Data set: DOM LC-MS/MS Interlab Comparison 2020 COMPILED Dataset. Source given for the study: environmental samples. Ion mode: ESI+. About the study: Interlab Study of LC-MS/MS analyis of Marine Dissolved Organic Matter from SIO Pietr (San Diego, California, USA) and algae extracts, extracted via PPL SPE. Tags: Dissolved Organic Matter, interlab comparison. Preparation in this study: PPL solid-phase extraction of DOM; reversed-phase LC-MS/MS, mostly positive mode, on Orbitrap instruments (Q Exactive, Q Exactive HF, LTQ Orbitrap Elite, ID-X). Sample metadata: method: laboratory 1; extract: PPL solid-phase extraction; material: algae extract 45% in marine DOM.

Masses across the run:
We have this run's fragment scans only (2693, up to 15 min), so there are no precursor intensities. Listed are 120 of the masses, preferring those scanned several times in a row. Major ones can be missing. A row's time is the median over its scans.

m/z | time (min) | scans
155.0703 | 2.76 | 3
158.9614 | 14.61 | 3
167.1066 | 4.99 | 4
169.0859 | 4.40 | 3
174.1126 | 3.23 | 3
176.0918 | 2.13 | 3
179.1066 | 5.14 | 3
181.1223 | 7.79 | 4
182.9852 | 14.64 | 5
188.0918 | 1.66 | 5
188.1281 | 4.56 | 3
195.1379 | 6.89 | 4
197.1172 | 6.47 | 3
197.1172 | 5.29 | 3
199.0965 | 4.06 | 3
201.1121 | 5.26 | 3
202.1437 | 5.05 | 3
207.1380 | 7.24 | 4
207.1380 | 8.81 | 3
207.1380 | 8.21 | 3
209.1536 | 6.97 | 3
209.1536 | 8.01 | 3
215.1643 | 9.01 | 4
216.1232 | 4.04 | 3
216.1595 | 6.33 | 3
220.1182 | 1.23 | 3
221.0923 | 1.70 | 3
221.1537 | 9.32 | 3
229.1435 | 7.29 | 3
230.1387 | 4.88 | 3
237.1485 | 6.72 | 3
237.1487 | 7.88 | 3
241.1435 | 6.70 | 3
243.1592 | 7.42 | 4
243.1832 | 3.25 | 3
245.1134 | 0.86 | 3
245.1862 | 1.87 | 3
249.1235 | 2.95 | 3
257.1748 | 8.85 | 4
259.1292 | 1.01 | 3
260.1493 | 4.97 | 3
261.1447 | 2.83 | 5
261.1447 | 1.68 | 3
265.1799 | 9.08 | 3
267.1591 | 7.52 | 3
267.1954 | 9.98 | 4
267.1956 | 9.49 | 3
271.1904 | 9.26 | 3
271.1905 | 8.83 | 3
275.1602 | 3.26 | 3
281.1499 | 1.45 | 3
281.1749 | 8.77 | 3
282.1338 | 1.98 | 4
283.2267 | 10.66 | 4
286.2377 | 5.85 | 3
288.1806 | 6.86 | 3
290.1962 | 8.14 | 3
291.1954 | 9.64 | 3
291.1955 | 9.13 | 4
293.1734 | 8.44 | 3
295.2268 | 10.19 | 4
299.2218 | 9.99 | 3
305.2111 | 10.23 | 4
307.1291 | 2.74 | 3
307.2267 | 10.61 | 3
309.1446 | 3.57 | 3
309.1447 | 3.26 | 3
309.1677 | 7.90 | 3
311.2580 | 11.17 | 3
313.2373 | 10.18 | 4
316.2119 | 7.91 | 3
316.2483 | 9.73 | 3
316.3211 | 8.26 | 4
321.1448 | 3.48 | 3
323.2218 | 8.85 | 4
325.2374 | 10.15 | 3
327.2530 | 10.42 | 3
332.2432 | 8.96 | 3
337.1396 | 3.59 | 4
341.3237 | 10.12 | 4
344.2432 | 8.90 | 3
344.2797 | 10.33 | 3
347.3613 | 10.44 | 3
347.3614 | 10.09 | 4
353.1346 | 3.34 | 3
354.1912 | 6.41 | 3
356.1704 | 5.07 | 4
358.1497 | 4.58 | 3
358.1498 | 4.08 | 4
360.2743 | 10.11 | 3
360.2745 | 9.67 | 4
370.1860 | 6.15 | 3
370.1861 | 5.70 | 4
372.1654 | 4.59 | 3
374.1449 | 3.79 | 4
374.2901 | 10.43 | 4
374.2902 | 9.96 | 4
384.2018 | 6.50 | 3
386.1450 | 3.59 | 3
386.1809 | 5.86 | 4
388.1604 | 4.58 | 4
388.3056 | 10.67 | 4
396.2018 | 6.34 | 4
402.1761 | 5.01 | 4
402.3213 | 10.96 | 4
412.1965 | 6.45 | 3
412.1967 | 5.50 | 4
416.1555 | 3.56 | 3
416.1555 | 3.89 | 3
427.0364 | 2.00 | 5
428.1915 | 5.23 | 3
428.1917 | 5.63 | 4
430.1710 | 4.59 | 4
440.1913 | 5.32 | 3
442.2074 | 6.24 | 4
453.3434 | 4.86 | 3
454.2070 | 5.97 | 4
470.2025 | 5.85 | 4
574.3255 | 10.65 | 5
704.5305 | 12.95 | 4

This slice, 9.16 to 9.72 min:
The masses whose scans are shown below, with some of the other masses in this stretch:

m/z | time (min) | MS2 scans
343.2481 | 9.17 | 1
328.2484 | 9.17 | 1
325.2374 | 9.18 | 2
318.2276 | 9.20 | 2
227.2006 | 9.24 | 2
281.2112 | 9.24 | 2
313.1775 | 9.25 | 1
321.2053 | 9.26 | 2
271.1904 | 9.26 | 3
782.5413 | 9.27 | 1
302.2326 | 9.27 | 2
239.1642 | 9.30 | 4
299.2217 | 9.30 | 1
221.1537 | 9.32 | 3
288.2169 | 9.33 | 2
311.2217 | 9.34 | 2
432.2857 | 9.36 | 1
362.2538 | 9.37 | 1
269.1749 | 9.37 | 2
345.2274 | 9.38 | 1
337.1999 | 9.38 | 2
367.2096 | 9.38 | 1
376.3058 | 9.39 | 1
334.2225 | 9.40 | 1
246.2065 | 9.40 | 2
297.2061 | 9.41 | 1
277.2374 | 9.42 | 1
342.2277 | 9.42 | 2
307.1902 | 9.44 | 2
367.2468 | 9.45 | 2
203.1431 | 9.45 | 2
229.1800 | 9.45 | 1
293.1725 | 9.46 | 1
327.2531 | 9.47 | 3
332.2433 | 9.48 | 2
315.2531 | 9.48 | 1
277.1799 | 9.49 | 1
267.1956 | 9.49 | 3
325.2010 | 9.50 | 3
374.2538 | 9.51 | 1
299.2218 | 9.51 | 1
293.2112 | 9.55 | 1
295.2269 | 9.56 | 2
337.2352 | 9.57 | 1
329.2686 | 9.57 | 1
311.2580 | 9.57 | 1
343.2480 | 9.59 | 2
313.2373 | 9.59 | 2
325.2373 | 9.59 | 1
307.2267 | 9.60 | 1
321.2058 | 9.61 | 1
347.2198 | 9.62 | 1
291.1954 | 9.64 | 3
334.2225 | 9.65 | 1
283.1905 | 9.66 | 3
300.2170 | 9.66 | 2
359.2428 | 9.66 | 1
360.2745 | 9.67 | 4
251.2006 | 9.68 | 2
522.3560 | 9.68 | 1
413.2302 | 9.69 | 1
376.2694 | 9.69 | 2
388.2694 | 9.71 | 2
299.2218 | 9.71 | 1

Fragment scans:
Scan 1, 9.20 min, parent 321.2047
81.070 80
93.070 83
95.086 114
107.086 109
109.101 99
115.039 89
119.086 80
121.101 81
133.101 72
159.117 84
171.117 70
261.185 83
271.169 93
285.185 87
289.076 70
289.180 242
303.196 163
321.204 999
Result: Ion formula probably C17H30NaO4+. This ion alone may not settle the call. Estimated probability 0.70.
Fragment ions: 81.070: C6H9+ | 93.070: C7H9+ | 95.086: C7H11+ | 107.086: C8H11+ | 109.101: C8H13+ | 115.039: C5H7O3+ | 119.086: C9H11+ | 133.101: C10H13+ | 159.117: C12H15+ | 171.117: C13H15+ | 261.185: C17H25O2+ | 321.204: C17H30NaO4+ precursor

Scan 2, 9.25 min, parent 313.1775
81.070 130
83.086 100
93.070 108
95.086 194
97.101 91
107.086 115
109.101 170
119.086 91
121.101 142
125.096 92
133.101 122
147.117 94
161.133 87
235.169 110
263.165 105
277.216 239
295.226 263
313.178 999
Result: The ion is C18H26NaO3+. This ion alone may not settle the call. Estimated probability 0.96.
Fragment ions: 81.070: C6H9+ | 83.086: C6H11+ | 93.070: C7H9+ | 95.086: C7H11+ | 97.101: C7H13+ | 107.086: C8H11+ | 109.101: C8H13+ | 119.086: C9H11+ | 125.096: C8H13O+ | 133.101: C10H13+ | 147.117: C11H15+ | 161.133: C12H17+ | 235.169: C15H23O2+ (loss of C3H3NaO) | 313.178: C18H26NaO3+ precursor

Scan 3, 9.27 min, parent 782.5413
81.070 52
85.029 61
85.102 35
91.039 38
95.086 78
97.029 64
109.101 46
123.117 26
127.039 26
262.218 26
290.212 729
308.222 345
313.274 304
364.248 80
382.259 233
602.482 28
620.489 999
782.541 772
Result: Losses from the precursor: C6H10O5 to 620.489. Fragments with one fitting formula: 97.029 C5H5O2+, 95.086 C7H11+, 85.029 C4H5O2+, 81.070 C6H9+. No formula scored well. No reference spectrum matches.

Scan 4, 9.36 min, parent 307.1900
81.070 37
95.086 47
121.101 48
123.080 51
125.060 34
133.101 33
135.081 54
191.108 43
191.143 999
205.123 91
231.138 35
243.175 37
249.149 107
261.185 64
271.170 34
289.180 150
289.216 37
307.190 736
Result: The ion is C18H27O4+. Estimated probability 0.99.
Fragment ions: 95.086: C7H11+ | 123.080: C8H11O+ | 135.081: C9H11O+ | 191.108: C12H15O2+ | 191.143: C13H19O+ | 205.123: C13H17O2+ | 249.149: C15H21O3+ (loss of C3H6O) | 261.185: C17H25O2+ (loss of CH2O2) | 289.180: C18H25O3+ (loss of H2O) | 307.190: C18H27O4+ precursor

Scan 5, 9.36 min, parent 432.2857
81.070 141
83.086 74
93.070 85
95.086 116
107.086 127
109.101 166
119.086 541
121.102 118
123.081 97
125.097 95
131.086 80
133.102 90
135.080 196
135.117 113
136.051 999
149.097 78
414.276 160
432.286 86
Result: Ion formula probably C24H38N3O4+. Estimated probability 0.84.
Fragment ions: 81.070: C6H9+ | 83.086: C6H11+ | 93.070: C7H9+ | 95.086: C7H11+ | 107.086: C8H11+ | 109.101: C8H13+ | 119.086: C9H11+ | 123.081: C8H11O+ | 125.097: C8H13O+ | 131.086: C10H11+ | 133.102: C10H13+ | 135.080: C9H11O+ | 135.117: C10H15+ | 136.051: C6H6N3O+ | 149.097: C10H13O+ | 414.276: C24H36N3O3+ (loss of H2O) | 432.286: C24H38N3O4+ precursor

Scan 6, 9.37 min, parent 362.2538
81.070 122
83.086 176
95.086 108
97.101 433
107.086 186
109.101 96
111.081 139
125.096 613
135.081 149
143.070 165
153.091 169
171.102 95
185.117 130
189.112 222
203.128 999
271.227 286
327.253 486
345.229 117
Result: C18H36NO6+; most likely C18H32O6 as [M+NH4]+. No structure assigned. Estimated probability 0.97. Likely class: Fatty Acyls.
Fragment ions: 81.070: C6H9+ | 83.086: C6H11+ | 95.086: C7H11+ | 97.101: C7H13+ | 107.086: C8H11+ | 109.101: C8H13+ | 111.081: C7H11O+ | 125.096: C8H13O+ | 135.081: C9H11O+ | 143.070: C7H11O3+ | 153.091: C9H13O2+ | 171.102: C9H15O3+ | 185.117: C10H17O3+ | 189.112: C9H17O4+ | 203.128: C10H19O4+ | 271.227: C16H31O3+ (loss of C2H5NO3)

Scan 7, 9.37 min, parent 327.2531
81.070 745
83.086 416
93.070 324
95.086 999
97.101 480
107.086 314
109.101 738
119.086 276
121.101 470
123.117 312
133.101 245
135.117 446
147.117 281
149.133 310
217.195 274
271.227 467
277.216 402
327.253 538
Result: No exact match. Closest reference: MG 18:2 ([M+H]+ 355.2843), shifted by -28.0313 (-C2H4). So [M+H]+ of C19H34O4. The link is tentative.
Fragment ions: 81.070: C6H9+ | 83.086: C6H11+ | 93.070: C7H9+ | 95.086: C7H11+ | 97.101: C7H13+ | 107.086: C8H11+ | 109.101: C8H13+ | 119.086: C9H11+ | 123.117: C9H15+ | 133.101: C10H13+ | 135.117: C10H15+ | 147.117: C11H15+ | 149.133: C11H17+ | 217.195: C16H25+ | 327.253: C19H35O4+ precursor

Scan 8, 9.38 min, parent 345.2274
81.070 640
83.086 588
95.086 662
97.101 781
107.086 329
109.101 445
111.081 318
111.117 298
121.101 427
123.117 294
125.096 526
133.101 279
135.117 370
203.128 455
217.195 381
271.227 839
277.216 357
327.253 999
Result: Appears at about the same time as scan 6, and the two masses fit one molecule, C18H32O6, as [M+NH4]+ there and [M+H]+ here. So this ion is probably C18H33O6+.
Fragment ions: 81.070: C6H9+ | 83.086: C6H11+ | 95.086: C7H11+ | 97.101: C7H13+ | 107.086: C8H11+ | 109.101: C8H13+ | 111.081: C7H11O+ | 111.117: C8H15+ | 123.117: C9H15+ | 125.096: C8H13O+ | 133.101: C10H13+ | 135.117: C10H15+ | 203.128: C10H19O4+ | 217.195: C16H25+ | 271.227: C16H31O3+ (loss of C2H2O3)

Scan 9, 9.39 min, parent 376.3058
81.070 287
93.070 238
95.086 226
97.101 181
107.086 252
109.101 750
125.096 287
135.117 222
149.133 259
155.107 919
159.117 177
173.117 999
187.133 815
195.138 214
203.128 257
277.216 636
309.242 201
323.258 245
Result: C20H42NO5+; most likely C20H38O5 as [M+NH4]+. No structure assigned. Estimated probability 0.93. Likely class: Fatty Acyls.
Fragment ions: 81.070: C6H9+ | 93.070: C7H9+ | 95.086: C7H11+ | 97.101: C7H13+ | 107.086: C8H11+ | 109.101: C8H13+ | 125.096: C8H13O+ | 135.117: C10H15+ | 149.133: C11H17+ | 155.107: C9H15O2+ | 159.117: C12H15+ | 173.117: C9H17O3+ | 187.133: C10H19O3+ | 195.138: C12H19O2+ | 203.128: C10H19O4+ | 277.216: C18H29O2+ | 309.242: C19H33O3+ | 323.258: C20H35O3+ (loss of 2 H2O + NH3)

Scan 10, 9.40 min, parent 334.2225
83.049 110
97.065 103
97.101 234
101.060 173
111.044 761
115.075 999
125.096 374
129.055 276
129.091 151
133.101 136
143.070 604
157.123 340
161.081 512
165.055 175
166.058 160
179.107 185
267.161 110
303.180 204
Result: C16H32NO6+; most likely C16H28O6 as [M+NH4]+. No structure assigned. Estimated probability 0.97. Likely class: Fatty Acyls.
Fragment ions: 83.049: C5H7O+ | 97.065: C6H9O+ | 97.101: C7H13+ | 101.060: C5H9O2+ | 111.044: C6H7O2+ | 115.075: C6H11O2+ | 125.096: C8H13O+ | 129.055: C6H9O3+ | 129.091: C7H13O2+ | 133.101: C10H13+ | 143.070: C7H11O3+ | 157.123: C9H17O2+ | 161.081: C7H13O4+ | 165.055: C9H9O3+ | 179.107: C11H15O2+ | 303.180: C15H27O6+ (loss of CH5N)

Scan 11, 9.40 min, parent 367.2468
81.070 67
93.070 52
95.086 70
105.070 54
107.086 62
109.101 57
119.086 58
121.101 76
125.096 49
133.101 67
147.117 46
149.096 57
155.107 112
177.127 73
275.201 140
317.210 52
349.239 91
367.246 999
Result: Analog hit: FA 18:2;O3 | [M+H-H2O]+ | delta +56.0262 | +C3H4O. Ion formula C21H35O5+. The scaffold is a hypothesis.
Fragment ions: 81.070: C6H9+ | 93.070: C7H9+ | 95.086: C7H11+ | 105.070: C8H9+ | 107.086: C8H11+ | 109.101: C8H13+ | 119.086: C9H11+ | 125.096: C8H13O+ | 133.101: C10H13+ | 147.117: C11H15+ | 149.096: C10H13O+ | 177.127: C12H17O+ | 275.201: C18H27O2+ (loss of C3H8O3) | 349.239: C21H33O4+ (loss of H2O) | 367.246: C21H35O5+ precursor

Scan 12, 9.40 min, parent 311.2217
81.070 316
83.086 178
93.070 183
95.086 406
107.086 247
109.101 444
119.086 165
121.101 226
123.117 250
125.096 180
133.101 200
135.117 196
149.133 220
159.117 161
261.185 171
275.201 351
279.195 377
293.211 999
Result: The ion is C18H31O4+. Estimated probability 1.00.
Fragment ions: 81.070: C6H9+ | 83.086: C6H11+ | 93.070: C7H9+ | 95.086: C7H11+ | 107.086: C8H11+ | 109.101: C8H13+ | 119.086: C9H11+ | 123.117: C9H15+ | 125.096: C8H13O+ | 133.101: C10H13+ | 135.117: C10H15+ | 149.133: C11H17+ | 159.117: C12H15+ | 261.185: C17H25O2+ | 275.201: C18H27O2+ (loss of 2 H2O) | 279.195: C17H27O3+ (loss of CH4O) | 293.211: C18H29O3+ (loss of H2O)

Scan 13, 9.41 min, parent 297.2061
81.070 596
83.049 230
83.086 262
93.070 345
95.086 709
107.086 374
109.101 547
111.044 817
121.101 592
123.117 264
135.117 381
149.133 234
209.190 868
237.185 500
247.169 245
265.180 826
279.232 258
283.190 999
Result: The ion is C17H29O4+. Estimated probability 0.97.
Fragment ions: 81.070: C6H9+ | 83.049: C5H7O+ | 83.086: C6H11+ | 93.070: C7H9+ | 95.086: C7H11+ | 107.086: C8H11+ | 109.101: C8H13+ | 111.044: C6H7O2+ | 123.117: C9H15+ | 135.117: C10H15+ | 149.133: C11H17+ | 209.190: C14H25O+ (loss of C3H4O3) | 237.185: C15H25O2+ (loss of C2H4O2) | 247.169: C16H23O2+ | 265.180: C16H25O3+ (loss of CH4O) | 283.190: C16H27O4+ (loss of CH2)

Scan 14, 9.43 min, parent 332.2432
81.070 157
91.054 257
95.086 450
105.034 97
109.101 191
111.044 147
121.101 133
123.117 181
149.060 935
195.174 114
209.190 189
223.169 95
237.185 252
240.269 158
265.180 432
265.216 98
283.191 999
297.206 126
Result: The ion is C17H34NO5+. Estimated probability 1.00.
Fragment ions: 81.070: C6H9+ | 91.054: C7H7+ | 95.086: C7H11+ | 105.034: C7H5O+ | 109.101: C8H13+ | 111.044: C6H7O2+ | 123.117: C9H15+ | 149.060: C9H9O2+ | 195.174: C13H23O+ | 209.190: C14H25O+ | 223.169: C14H23O2+ | 237.185: C15H25O2+ | 265.180: C16H25O3+ | 283.191: C16H27O4+ | 297.206: C17H29O4+ (loss of H2O + NH3)

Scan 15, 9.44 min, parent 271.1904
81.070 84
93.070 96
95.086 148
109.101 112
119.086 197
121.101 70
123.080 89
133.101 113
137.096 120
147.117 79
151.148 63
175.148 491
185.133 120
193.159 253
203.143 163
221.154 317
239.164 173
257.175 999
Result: Tentatively the lipid FA 14:2;O2 methyl ester (C15H26O4, [M+H]+). Estimated probability 0.55.
Fragment ions: 81.070: C6H9+ | 93.070: C7H9+ | 95.086: C7H11+ | 109.101: C8H13+ | 119.086: C9H11+ | 123.080: C8H11O+ | 133.101: C10H13+ | 137.096: C9H13O+ | 147.117: C11H15+ | 151.148: C11H19+ | 175.148: C13H19+ | 185.133: C14H17+ | 193.159: C13H21O+ (loss of C2H6O3) | 203.143: C14H19O+ | 221.154: C14H21O2+ | 239.164: C14H23O3+ (loss of CH4O) | 257.175: C14H25O4+ (loss of CH2)

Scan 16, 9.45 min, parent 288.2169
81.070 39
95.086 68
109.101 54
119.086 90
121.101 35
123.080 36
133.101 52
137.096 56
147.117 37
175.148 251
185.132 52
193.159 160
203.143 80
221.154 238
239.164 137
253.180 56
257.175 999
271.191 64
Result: Comes out with scan 15, and together they fit one molecule, C15H26O4, as [M+H]+ there and [M+NH4]+ here. That would make the ion C15H30NO4+.
Fragment ions: 95.086: C7H11+ | 109.101: C8H13+ | 119.086: C9H11+ | 133.101: C10H13+ | 137.096: C9H13O+ | 175.148: C13H19+ | 185.132: C14H17+ | 193.159: C13H21O+ | 203.143: C14H19O+ | 221.154: C14H21O2+ | 239.164: C14H23O3+ | 253.180: C15H25O3+ (loss of H2O + NH3) | 257.175: C14H25O4+ (loss of CH5N) | 271.191: C15H27O4+ (loss of NH3)

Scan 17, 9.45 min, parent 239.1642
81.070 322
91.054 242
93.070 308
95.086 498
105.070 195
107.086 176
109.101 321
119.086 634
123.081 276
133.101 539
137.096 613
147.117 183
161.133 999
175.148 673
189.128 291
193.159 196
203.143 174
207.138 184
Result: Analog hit: Brassylic acid | O=C(O)CCCCCCCCCCCC(=O)O | [M+H-H2O]+ | delta +12.0000 | +C. That gives C14H23O3+. The formula is firmer than the structure.
Fragment ions: 81.070: C6H9+ | 91.054: C7H7+ | 93.070: C7H9+ | 95.086: C7H11+ | 105.070: C8H9+ | 107.086: C8H11+ | 109.101: C8H13+ | 119.086: C9H11+ | 123.081: C8H11O+ | 133.101: C10H13+ | 137.096: C9H13O+ | 147.117: C11H15+ (loss of C3H8O3) | 161.133: C12H17+ (loss of C2H6O3) | 175.148: C13H19+ (loss of CH2O2 + H2O) | 193.159: C13H21O+ (loss of CH2O2) | 203.143: C14H19O+ (loss of 2 H2O)

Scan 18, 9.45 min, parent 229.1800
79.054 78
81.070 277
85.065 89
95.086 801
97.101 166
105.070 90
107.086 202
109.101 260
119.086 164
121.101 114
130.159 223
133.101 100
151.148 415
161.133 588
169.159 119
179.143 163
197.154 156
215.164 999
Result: C13H25O3+; most likely C13H24O3 as [M+H]+. No structure assigned. Estimated probability 0.98. Likely class: Fatty Acyls.
Fragment ions: 79.054: C6H7+ | 81.070: C6H9+ | 85.065: C5H9O+ | 95.086: C7H11+ | 97.101: C7H13+ | 105.070: C8H9+ | 107.086: C8H11+ | 109.101: C8H13+ | 119.086: C9H11+ | 133.101: C10H13+ | 151.148: C11H19+ (loss of C2H6O3) | 161.133: C12H17+ | 169.159: C11H21O+ (loss of C2H4O2) | 179.143: C12H19O+ | 197.154: C12H21O2+ (loss of CH4O) | 215.164: C12H23O3+ (loss of CH2)

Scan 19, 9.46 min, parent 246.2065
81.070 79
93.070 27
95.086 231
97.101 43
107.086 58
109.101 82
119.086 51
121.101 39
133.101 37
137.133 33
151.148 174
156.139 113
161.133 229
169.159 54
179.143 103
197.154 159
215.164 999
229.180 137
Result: Appears at about the same time as scan 18, and together they fit one molecule, C13H24O3, as [M+H]+ there and [M+NH4]+ here. That would make the ion C13H28NO3+.
Fragment ions: 81.070: C6H9+ | 95.086: C7H11+ | 97.101: C7H13+ | 107.086: C8H11+ | 109.101: C8H13+ | 119.086: C9H11+ | 151.148: C11H19+ | 156.139: C9H18NO+ (loss of C4H10O2) | 161.133: C12H17+ | 169.159: C11H21O+ (loss of C2H7NO2) | 179.143: C12H19O+ | 197.154: C12H21O2+ | 215.164: C12H23O3+ (loss of CH5N) | 229.180: C13H25O3+ (loss of NH3)

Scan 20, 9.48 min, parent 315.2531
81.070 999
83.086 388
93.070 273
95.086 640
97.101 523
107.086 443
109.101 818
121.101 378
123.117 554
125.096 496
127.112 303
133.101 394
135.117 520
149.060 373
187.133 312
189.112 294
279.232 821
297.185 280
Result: The ion is C18H35O4+. Estimated probability 1.00.
Fragment ions: 81.070: C6H9+ | 83.086: C6H11+ | 93.070: C7H9+ | 95.086: C7H11+ | 97.101: C7H13+ | 107.086: C8H11+ | 109.101: C8H13+ | 123.117: C9H15+ | 125.096: C8H13O+ | 127.112: C8H15O+ | 133.101: C10H13+ | 135.117: C10H15+ | 187.133: C10H19O3+ | 189.112: C9H17O4+ | 279.232: C18H31O2+ (loss of 2 H2O)

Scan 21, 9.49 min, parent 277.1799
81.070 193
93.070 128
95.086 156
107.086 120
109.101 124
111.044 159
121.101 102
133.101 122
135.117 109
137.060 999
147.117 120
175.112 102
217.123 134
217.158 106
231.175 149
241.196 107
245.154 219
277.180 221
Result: The ion is C17H25O3+. Estimated probability 1.00.
Fragment ions: 81.070: C6H9+ | 93.070: C7H9+ | 95.086: C7H11+ | 107.086: C8H11+ | 109.101: C8H13+ | 111.044: C6H7O2+ | 133.101: C10H13+ | 135.117: C10H15+ | 137.060: C8H9O2+ | 147.117: C11H15+ | 175.112: C12H15O+ | 217.123: C14H17O2+ (loss of C3H8O) | 217.158: C15H21O+ (loss of C2H4O2) | 231.175: C16H23O+ (loss of CH2O2) | 245.154: C16H21O2+ (loss of CH4O) | 277.180: C17H25O3+ precursor

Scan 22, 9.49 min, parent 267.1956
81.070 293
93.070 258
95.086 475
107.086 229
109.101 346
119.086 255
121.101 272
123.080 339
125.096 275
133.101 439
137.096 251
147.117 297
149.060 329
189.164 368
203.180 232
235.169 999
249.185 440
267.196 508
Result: The ion is C16H27O3+. Estimated probability 1.00.
Fragment ions: 81.070: C6H9+ | 93.070: C7H9+ | 95.086: C7H11+ | 107.086: C8H11+ | 109.101: C8H13+ | 119.086: C9H11+ | 123.080: C8H11O+ | 125.096: C8H13O+ | 133.101: C10H13+ | 137.096: C9H13O+ | 147.117: C11H15+ | 189.164: C14H21+ (loss of C2H6O3) | 203.180: C15H23+ (loss of CH2O2 + H2O) | 235.169: C15H23O2+ (loss of CH4O) | 249.185: C16H25O2+ (loss of H2O) | 267.196: C16H27O3+ precursor

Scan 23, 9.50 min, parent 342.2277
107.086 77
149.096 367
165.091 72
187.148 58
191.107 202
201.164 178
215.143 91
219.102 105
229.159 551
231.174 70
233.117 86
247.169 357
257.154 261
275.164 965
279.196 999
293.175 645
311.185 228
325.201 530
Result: C18H32NO5+; most likely C18H28O5 as [M+NH4]+. No structure assigned. Estimated probability 0.99.
Fragment ions: 107.086: C8H11+ | 149.096: C10H13O+ | 165.091: C10H13O2+ | 187.148: C14H19+ | 201.164: C15H21+ | 215.143: C15H19O+ | 229.159: C16H21O+ | 231.174: C16H23O+ | 247.169: C16H23O2+ | 257.154: C17H21O2+ | 275.164: C17H23O3+ | 279.196: C17H27O3+ (loss of CH5NO2) | 293.175: C17H25O4+ | 311.185: C17H27O5+ (loss of CH5N) | 325.201: C18H29O5+ (loss of NH3)

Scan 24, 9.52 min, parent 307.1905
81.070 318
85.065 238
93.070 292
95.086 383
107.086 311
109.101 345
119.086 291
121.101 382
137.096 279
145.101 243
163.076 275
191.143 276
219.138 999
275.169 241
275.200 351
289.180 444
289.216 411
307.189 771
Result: The ion is C18H27O4+. Estimated probability 0.99.
Fragment ions: 81.070: C6H9+ | 85.065: C5H9O+ | 93.070: C7H9+ | 95.086: C7H11+ | 107.086: C8H11+ | 109.101: C8H13+ | 119.086: C9H11+ | 137.096: C9H13O+ | 145.101: C11H13+ | 163.076: C10H11O2+ | 191.143: C13H19O+ | 219.138: C14H19O2+ (loss of C4H8O2) | 289.180: C18H25O3+ (loss of H2O) | 307.189: C18H27O4+ precursor

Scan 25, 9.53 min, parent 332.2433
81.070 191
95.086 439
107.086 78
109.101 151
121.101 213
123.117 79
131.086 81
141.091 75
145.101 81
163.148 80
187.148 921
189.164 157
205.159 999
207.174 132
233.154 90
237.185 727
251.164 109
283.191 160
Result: The ion is C17H34NO5+. Estimated probability 1.00.
Fragment ions: 81.070: C6H9+ | 95.086: C7H11+ | 107.086: C8H11+ | 109.101: C8H13+ | 123.117: C9H15+ | 131.086: C10H11+ | 141.091: C8H13O2+ | 145.101: C11H13+ | 163.148: C12H19+ | 187.148: C14H19+ | 189.164: C14H21+ | 205.159: C14H21O+ | 207.174: C14H23O+ | 233.154: C15H21O2+ | 237.185: C15H25O2+ | 251.164: C15H23O3+ | 283.191: C16H27O4+

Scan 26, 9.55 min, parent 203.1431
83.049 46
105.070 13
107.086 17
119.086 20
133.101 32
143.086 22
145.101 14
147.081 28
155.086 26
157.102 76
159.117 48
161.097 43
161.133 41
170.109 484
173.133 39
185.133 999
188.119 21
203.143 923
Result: The ion is C14H19O+. Estimated probability 1.00.
Fragment ions: 83.049: C5H7O+ | 157.102: C12H13+ (loss of C2H6O) | 159.117: C12H15+ (loss of C2H4O) | 161.097: C11H13O+ (loss of C3H6) | 161.133: C12H17+ (loss of C2H2O) | 170.109: C13H14+• | 185.133: C14H17+ (loss of H2O) | 203.143: C14H19O+ precursor

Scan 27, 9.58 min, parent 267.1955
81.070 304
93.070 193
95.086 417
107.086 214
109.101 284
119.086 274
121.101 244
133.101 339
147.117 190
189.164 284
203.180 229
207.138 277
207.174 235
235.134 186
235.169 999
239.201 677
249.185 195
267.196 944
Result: The ion is C16H27O3+. Estimated probability 1.00.
Fragment ions: 81.070: C6H9+ | 93.070: C7H9+ | 95.086: C7H11+ | 107.086: C8H11+ | 109.101: C8H13+ | 119.086: C9H11+ | 133.101: C10H13+ | 147.117: C11H15+ | 189.164: C14H21+ (loss of C2H6O3) | 203.180: C15H23+ (loss of CH2O2 + H2O) | 207.138: C13H19O2+ (loss of C3H8O) | 207.174: C14H23O+ (loss of C2H4O2) | 235.169: C15H23O2+ (loss of CH4O) | 239.201: C15H27O2+ (loss of CO) | 249.185: C16H25O2+ (loss of H2O) | 267.196: C16H27O3+ precursor

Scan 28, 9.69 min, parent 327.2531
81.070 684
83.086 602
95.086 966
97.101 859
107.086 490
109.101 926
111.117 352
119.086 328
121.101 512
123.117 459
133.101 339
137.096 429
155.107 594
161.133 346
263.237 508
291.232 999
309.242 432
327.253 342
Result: The ion is C19H35O4+. Estimated probability 1.00.
Fragment ions: 81.070: C6H9+ | 83.086: C6H11+ | 95.086: C7H11+ | 97.101: C7H13+ | 107.086: C8H11+ | 109.101: C8H13+ | 111.117: C8H15+ | 119.086: C9H11+ | 123.117: C9H15+ | 133.101: C10H13+ | 137.096: C9H13O+ | 155.107: C9H15O2+ | 161.133: C12H17+ | 263.237: C18H31O+ (loss of CH2O2 + H2O) | 291.232: C19H31O2+ (loss of 2 H2O) | 309.242: C19H33O3+ (loss of H2O) | 327.253: C19H35O4+ precursor

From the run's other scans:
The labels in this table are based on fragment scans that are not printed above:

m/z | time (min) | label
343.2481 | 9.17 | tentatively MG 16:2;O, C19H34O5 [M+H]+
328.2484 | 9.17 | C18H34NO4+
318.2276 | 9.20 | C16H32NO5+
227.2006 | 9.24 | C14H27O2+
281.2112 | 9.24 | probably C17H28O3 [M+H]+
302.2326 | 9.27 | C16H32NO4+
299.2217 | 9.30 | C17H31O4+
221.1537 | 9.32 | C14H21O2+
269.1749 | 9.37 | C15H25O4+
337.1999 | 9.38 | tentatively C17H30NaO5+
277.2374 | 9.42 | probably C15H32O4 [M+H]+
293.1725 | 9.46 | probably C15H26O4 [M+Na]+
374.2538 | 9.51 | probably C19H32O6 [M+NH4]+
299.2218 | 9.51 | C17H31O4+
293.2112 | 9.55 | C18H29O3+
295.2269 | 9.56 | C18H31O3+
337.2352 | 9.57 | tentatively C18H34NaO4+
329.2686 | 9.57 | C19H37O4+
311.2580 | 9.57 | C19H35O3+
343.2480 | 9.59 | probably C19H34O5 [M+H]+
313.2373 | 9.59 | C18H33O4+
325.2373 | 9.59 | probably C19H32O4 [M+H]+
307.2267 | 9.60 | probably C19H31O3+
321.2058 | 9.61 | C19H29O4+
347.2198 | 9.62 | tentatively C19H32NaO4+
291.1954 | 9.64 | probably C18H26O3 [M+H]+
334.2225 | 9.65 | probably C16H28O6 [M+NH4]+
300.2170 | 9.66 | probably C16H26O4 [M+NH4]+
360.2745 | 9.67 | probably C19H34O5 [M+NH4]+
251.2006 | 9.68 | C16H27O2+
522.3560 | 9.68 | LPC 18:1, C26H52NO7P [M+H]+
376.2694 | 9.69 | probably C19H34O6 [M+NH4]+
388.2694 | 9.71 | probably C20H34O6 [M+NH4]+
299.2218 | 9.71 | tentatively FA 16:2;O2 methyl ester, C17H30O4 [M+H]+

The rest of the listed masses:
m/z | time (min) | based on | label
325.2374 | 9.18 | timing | probably [M+H-H2O]+ of the molecule that gives 343.2481 (tentatively MG 16:2;O)
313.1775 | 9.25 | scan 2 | probably C18H26NaO3+
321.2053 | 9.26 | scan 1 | tentatively C17H30NaO4+
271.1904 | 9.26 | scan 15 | tentatively FA 14:2;O2 methyl ester, C15H26O4 [M+H]+
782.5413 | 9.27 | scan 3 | unlabelled
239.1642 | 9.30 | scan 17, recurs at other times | C14H23O3+ (perhaps background, or a peak's tail)
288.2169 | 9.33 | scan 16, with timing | probably [M+NH4]+ of the molecule that gives 271.1904 (tentatively FA 14:2;O2 methyl ester)
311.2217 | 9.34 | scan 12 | C18H31O4+
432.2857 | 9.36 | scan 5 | tentatively C24H38N3O4+
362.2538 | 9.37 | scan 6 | probably C18H32O6 [M+NH4]+
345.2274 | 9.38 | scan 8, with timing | probably [M+H]+ of the molecule that gives 362.2538 (C18H32O6)
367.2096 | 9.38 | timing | probably [M+Na]+ of the molecule that gives 362.2538 (C18H32O6)
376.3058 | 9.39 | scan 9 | probably C20H38O5 [M+NH4]+
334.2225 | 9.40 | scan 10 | probably C16H28O6 [M+NH4]+
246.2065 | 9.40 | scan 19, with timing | probably [M+NH4]+ of the molecule that gives 229.1800 (C13H24O3)
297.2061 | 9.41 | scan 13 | C17H29O4+
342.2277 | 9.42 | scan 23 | probably C18H28O5 [M+NH4]+
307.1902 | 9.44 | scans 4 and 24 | C18H27O4+
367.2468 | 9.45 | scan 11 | C21H35O5+
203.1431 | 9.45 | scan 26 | C14H19O+
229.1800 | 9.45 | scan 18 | probably C13H24O3 [M+H]+
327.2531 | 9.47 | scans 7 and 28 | probably C19H34O4 [M+H]+
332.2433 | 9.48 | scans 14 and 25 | C17H34NO5+
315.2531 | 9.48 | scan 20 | C18H35O4+
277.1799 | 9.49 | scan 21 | C17H25O3+
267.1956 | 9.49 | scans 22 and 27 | C16H27O3+
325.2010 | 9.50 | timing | probably [M+H]+ of the molecule that gives 342.2277 (C18H28O5)
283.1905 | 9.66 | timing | probably [M+H]+ of the molecule that gives 300.2170 (C16H26O4)
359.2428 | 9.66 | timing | probably [M+H]+ of the molecule that gives 376.2694 (C19H34O6)
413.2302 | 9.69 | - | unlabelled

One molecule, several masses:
- At 9.17 min, 2 masses probably come from one molecule, tentatively MG 16:2;O (C19H34O5): 343.2481 [M+H]+ and 325.2374 [M+H-H2O]+.
- At 9.26 min, 2 masses probably come from one molecule, tentatively FA 14:2;O2 methyl ester (C15H26O4): 271.1904 [M+H]+ and 288.2169 [M+NH4]+.
- At 9.37 min, 3 masses probably come from one molecule, C18H32O6: 362.2538 [M+NH4]+, 345.2274 [M+H]+ and 367.2096 [M+Na]+.
- At 9.42 min, 2 masses probably come from one molecule, C18H28O5: 342.2277 [M+NH4]+ and 325.2010 [M+H]+.
- At 9.45 min, 2 masses probably come from one molecule, C13H24O3: 229.1800 [M+H]+ and 246.2065 [M+NH4]+.
- At 9.66 min, 2 masses probably come from one molecule, C16H26O4: 300.2170 [M+NH4]+ and 283.1905 [M+H]+.
- At 9.69 min, 2 masses probably come from one molecule, C19H34O6: 376.2694 [M+NH4]+ and 359.2428 [M+H]+.